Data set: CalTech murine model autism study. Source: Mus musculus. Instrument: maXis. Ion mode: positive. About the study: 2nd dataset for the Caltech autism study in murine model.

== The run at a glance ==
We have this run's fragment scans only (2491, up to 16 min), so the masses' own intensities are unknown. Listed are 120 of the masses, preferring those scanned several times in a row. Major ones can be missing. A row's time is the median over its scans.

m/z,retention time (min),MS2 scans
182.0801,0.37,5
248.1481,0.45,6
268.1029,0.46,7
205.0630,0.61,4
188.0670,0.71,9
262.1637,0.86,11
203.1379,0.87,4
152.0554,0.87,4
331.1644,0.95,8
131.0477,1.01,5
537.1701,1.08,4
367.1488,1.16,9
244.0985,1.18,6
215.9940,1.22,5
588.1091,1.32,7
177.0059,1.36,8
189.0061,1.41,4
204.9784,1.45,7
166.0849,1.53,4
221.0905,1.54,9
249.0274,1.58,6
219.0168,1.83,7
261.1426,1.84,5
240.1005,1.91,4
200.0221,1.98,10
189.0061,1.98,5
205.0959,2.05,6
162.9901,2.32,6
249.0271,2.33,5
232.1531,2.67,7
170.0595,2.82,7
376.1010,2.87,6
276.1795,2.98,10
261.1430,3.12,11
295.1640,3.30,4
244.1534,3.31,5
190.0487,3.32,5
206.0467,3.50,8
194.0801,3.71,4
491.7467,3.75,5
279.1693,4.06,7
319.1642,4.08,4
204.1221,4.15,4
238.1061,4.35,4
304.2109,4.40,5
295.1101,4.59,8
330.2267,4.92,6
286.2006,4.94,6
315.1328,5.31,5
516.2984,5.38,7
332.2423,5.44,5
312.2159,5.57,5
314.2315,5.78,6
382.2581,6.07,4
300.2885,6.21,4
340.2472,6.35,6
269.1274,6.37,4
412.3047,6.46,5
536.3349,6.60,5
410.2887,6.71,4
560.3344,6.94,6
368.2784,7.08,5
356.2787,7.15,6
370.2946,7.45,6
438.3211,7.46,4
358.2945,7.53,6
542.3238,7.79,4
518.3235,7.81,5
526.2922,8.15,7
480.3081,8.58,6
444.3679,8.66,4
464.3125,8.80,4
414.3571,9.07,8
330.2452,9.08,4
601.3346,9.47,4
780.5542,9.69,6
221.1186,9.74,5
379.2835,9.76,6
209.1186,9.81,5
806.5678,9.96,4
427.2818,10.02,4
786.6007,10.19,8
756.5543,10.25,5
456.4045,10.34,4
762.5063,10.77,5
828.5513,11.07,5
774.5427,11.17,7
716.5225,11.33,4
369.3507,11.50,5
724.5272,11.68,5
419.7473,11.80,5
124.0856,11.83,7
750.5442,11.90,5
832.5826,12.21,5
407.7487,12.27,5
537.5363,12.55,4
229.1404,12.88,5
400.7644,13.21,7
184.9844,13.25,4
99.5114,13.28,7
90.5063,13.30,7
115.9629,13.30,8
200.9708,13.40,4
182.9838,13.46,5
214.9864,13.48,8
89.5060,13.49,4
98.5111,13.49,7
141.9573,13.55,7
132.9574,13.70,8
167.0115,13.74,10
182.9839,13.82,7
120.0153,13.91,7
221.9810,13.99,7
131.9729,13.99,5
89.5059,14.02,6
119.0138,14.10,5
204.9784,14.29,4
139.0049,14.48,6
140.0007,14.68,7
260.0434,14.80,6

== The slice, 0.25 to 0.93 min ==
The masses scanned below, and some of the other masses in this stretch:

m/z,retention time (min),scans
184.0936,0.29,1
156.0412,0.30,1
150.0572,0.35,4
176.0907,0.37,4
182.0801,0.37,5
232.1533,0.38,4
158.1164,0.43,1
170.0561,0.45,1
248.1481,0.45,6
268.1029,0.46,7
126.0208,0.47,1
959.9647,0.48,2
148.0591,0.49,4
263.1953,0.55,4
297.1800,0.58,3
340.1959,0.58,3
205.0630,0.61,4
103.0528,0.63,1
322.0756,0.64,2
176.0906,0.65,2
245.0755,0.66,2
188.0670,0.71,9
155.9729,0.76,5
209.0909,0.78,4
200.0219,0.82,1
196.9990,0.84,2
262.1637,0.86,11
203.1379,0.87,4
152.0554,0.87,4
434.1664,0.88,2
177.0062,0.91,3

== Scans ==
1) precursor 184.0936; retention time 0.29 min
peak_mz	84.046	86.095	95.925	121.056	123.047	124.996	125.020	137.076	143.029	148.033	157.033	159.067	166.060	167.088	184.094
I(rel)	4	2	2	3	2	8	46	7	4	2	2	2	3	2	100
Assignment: Ion formula C7H15NNaO3+; adduct and structure open. A better scan would help confirm this. (p = 0.91).
Peak assignments: 86.095 = C5H12N+ (loss of C2H3NaO3); 125.020 = C4H6NaO3+ (loss of C3H9N); 184.094 = C7H15NNaO3+ precursor
Candidates for C7H16NO3 [M+Na]+, with the chance of each: Carnitine, C[N+](C)(C)CC(O)CC(=O)O 0.20; something else 0.80

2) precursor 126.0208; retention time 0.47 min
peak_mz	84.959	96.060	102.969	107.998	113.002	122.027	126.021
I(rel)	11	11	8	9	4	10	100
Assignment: Best ion formula, uncertain: C2H8NO3S+. A better scan would help confirm this.

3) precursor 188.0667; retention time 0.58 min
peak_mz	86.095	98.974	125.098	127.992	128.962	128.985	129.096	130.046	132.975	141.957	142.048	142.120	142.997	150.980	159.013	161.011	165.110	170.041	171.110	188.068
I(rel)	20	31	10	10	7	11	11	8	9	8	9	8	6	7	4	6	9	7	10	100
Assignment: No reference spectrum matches. Formula: undetermined.

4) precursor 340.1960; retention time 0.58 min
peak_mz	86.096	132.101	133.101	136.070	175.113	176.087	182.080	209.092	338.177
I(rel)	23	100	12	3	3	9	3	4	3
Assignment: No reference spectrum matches. Formula: undetermined. By mass alone: 133.101 C10H13+, 86.096 C5H12N+. Possible markers: 86.096 (leucine or isoleucine immonium).

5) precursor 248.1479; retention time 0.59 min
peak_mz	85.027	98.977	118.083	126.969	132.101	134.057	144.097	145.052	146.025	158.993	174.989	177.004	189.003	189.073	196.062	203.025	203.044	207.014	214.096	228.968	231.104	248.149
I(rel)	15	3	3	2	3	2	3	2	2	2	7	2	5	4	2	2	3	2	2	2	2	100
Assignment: Probably CAR 4:0;O, C11H21NO5, as [M+H]+.

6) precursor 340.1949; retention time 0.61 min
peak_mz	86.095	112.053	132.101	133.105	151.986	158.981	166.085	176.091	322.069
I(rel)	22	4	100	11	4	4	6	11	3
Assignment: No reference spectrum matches. Candidate ion formulas, none certain: C14H30NO8+ 0.30; C18H30NO3S+ 0.15. By mass alone: 86.095 C5H12N+. Possible markers: 86.095 (leucine or isoleucine immonium).

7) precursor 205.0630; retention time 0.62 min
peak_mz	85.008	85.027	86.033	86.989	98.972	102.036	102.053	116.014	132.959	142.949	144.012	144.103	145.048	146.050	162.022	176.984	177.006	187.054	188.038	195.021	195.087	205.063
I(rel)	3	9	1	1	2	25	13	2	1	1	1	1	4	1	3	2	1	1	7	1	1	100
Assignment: C7H13N2O3S+; most likely C7H12N2O3S as [M+H]+. No structure assigned. (p = 0.85).
Peak assignments: 85.027 = C4H5O2+ (loss of C3H8N2OS); 102.036 = C4H8NS+ (loss of C3H5NO3); 102.053 = C4H8NO2+ (loss of C3H5NOS); 187.054 = C7H11N2O2S+ (loss of H2O); 188.038 = C7H10NO3S+ (loss of NH3); 205.063 = C7H13N2O3S+ precursor
Candidates for C7H12N2O3S [M+H]+, with the chance of each: 2-[(2-methyl-1,3-thiazolidine-4-carbonyl)amino]acetic acid, CC1NC(C(=O)NCC(=O)O)CS1 0.32; something else 0.68

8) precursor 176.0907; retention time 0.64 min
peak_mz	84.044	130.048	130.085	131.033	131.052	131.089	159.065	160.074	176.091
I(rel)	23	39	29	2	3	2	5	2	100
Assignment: Likely Poly(gamma-ethyl L-glutamate), CCOC(=O)CCC(N)C(=O)O (C7H13NO4, [M+H]+). (p = 0.75). Likely class: Carboxylic acids and derivatives.
Peak assignments: 84.044 = C4H6NO+ (loss of C3H8O3); 130.048 = C5H8NO3+ (loss of C2H6O); 130.085 = C6H12NO2+ (loss of CH2O2); 131.033 = C5H7O4+ (loss of C2H7N); 159.065 = C7H11O4+ (loss of NH3); 176.091 = C7H14NO4+ precursor
Candidates for C7H13NO4 [M+H]+, with the chance of each: Poly(gamma-ethyl L-glutamate), CCOC(=O)CCC(N)C(=O)O 0.75; something else 0.25

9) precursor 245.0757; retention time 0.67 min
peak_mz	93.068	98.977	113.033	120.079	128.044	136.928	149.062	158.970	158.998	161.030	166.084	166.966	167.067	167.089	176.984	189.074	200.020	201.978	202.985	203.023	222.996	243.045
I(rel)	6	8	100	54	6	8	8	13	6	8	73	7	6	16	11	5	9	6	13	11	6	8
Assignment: Best ion formula, uncertain: C9H13N2O6+. (p = 0.65).
Peak assignments: 93.068 = C7H9+ (loss of C2H4N2O6); 113.033 = C4H5N2O2+ (loss of C5H8O4); 120.079 = C8H10N+ (loss of CH3NO6); 189.074 = C8H13O5+ (loss of CN2O)

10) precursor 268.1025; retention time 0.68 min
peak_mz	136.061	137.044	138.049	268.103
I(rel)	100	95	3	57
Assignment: Likely Adenosine, Nc1ncnc2c1ncn2C1OC(CO)C(O)C1O (C10H13N5O4, [M+H]+). (p = 0.80). Likely class: Purine nucleosides.
Peak assignments: 136.061 = C5H6N5+ protonated adenine; 137.044 = C5H5N4O+ (loss of C5H9NO3); 268.103 = C10H14N5O4+ precursor
Candidates for C10H13N5O4 [M+H]+, with the chance of each: Adenosine, Nc1ncnc2c1ncn2C1OC(CO)C(O)C1O 0.80; something else 0.20

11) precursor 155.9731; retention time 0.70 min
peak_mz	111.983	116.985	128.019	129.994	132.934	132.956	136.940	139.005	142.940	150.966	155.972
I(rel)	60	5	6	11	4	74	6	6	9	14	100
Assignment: Reads as inorganic or metal-containing ion. (p = 0.80)

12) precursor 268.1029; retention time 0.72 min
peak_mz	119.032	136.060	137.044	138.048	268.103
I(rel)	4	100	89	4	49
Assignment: Likely Adenosine, Nc1ncnc2c1ncn2C1OC(CO)C(O)C1O (C10H13N5O4, [M+H]+). (p = 0.81). Likely class: Purine nucleosides.
Peak assignments: 137.044 = C5H5N4O+ (loss of C5H9NO3); 268.103 = C10H14N5O4+ precursor
Candidates for C10H13N5O4 [M+H]+, with the chance of each: Adenosine, Nc1ncnc2c1ncn2C1OC(CO)C(O)C1O 0.81; something else 0.19

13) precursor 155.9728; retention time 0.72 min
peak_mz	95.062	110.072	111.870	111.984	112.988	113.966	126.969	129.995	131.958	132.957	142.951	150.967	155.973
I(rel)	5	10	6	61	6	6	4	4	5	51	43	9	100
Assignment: Reads as inorganic or metal-containing ion. (p = 0.80)

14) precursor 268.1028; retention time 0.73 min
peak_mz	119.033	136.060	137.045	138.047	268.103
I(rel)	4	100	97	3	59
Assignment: Likely Adenosine, Nc1ncnc2c1ncn2C1OC(CO)C(O)C1O (C10H13N5O4, [M+H]+). (p = 0.81). Likely class: Purine nucleosides.
Peak assignments: 136.060 = C5H6N5+ protonated adenine; 137.045 = C5H5N4O+ (loss of C5H9NO3); 268.103 = C10H14N5O4+ precursor
Candidates for C10H13N5O4 [M+H]+, with the chance of each: Adenosine, Nc1ncnc2c1ncn2C1OC(CO)C(O)C1O 0.81; something else 0.19

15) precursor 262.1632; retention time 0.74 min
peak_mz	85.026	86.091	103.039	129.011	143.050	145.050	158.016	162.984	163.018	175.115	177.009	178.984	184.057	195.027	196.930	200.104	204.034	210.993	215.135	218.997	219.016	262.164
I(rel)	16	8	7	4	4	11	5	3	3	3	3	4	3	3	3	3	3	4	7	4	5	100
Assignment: Best ion formula, uncertain: C12H24NO5+. A better scan would help confirm this.

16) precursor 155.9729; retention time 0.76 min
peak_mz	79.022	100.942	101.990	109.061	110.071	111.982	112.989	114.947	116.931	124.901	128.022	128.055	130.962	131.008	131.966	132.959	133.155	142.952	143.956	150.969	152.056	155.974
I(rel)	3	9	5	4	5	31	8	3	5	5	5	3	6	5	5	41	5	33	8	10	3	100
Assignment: Reads as inorganic or metal-containing ion. (p = 0.80)

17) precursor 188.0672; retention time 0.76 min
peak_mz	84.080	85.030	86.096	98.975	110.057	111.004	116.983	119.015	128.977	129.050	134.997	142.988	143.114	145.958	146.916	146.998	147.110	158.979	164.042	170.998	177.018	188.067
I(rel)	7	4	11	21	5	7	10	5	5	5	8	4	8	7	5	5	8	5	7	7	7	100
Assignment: Ion formula C9H11NNaO2+; adduct and structure open. This ion alone may not settle the call.

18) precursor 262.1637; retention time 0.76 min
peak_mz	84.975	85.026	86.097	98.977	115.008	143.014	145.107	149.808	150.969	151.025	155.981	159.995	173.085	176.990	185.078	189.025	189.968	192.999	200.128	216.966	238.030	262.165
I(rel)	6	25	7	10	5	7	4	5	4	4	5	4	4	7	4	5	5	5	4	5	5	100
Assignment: Best ion formula, uncertain: C12H24NO5+. A better scan would help confirm this.

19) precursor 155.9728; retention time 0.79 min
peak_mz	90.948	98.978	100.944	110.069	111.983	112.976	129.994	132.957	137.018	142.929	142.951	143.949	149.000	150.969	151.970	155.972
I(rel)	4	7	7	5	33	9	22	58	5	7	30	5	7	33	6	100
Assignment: Reads as inorganic or metal-containing ion. (p = 0.80)

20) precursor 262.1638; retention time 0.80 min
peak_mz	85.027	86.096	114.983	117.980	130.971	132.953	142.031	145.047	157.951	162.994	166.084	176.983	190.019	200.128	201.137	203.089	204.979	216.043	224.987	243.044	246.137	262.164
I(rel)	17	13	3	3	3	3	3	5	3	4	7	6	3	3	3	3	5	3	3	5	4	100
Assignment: Best ion formula, uncertain: C12H24NO5+. A better scan would help confirm this.

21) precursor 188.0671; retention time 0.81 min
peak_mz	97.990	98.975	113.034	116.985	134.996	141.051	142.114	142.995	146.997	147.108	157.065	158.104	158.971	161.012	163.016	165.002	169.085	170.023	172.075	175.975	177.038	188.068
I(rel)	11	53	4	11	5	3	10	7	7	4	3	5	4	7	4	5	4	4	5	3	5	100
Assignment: Best ion formula, uncertain: C9H11NNaO2+. This ion alone may not settle the call.

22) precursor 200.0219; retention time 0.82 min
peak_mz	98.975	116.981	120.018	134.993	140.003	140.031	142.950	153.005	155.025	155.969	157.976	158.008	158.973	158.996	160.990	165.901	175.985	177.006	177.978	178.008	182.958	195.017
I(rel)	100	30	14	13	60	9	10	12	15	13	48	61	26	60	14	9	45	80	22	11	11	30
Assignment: Likely calcium adduct ion: CaC6H10NO4+. (p = 0.97)

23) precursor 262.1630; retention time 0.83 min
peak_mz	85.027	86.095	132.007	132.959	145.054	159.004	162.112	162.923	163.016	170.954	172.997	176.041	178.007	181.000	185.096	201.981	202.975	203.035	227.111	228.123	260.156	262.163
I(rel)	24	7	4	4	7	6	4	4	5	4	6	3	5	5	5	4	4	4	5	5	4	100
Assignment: Best ion formula, uncertain: C12H24NO5+. A better scan would help confirm this.

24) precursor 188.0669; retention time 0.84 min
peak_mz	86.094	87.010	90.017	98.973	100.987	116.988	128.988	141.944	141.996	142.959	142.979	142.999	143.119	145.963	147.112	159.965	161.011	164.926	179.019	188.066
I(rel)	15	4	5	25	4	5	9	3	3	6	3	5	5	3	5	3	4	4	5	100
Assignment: Best ion formula, uncertain: C9H11NNaO2+. This ion alone may not settle the call.

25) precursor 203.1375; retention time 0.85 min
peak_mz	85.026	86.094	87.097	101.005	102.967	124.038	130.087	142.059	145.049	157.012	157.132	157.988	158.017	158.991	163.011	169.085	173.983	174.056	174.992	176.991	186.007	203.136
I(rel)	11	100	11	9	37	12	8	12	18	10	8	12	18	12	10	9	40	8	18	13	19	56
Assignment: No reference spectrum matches. Formula: undetermined. By mass alone: 130.087 C6H12NO2+.

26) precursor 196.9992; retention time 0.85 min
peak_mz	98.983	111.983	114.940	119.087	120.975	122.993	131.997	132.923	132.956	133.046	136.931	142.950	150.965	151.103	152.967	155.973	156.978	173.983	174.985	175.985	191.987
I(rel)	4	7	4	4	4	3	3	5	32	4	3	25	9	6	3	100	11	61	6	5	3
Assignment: Reads as inorganic or metal-containing ion. (p = 0.80)

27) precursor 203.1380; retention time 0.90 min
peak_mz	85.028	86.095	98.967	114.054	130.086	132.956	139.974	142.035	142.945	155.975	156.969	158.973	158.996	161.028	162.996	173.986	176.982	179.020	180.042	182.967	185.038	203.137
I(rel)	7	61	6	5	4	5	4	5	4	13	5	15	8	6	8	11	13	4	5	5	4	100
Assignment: Best ion formula, uncertain: C9H19N2O3+.

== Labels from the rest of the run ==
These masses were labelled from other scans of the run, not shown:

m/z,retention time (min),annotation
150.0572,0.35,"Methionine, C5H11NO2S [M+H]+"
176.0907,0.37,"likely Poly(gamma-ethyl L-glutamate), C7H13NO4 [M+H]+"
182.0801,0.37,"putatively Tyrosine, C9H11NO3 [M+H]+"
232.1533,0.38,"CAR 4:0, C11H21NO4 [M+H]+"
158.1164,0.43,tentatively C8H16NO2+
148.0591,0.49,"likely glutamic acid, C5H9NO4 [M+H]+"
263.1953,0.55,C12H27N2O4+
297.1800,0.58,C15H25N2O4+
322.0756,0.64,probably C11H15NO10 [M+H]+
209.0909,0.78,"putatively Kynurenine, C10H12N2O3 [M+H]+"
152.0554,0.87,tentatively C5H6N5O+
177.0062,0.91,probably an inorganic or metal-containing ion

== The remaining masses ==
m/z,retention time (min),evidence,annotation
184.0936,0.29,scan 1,probably C7H15NNaO3+
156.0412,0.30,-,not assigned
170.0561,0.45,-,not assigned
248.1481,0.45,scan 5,"likely CAR 4:0;O, C11H21NO5 [M+H]+"
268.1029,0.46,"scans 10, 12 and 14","likely Adenosine, C10H13N5O4 [M+H]+"
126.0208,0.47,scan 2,tentatively C2H8NO3S+
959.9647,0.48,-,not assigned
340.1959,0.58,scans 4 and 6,not assigned
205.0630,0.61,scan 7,probably C7H12N2O3S [M+H]+
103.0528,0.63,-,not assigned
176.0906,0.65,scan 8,"likely Poly(gamma-ethyl L-glutamate), C7H13NO4 [M+H]+"
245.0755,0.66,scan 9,tentatively C9H13N2O6+
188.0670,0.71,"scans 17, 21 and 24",probably C9H11NNaO2+
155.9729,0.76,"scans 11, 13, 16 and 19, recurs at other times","probably an inorganic or metal-containing ion (perhaps background, or a peak's tail)"
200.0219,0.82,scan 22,probably a calcium adduct ion
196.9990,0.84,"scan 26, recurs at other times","probably an inorganic or metal-containing ion (perhaps background, or a peak's tail)"
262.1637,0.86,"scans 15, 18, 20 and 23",tentatively C12H24NO5+
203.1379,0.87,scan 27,tentatively C9H19N2O3+
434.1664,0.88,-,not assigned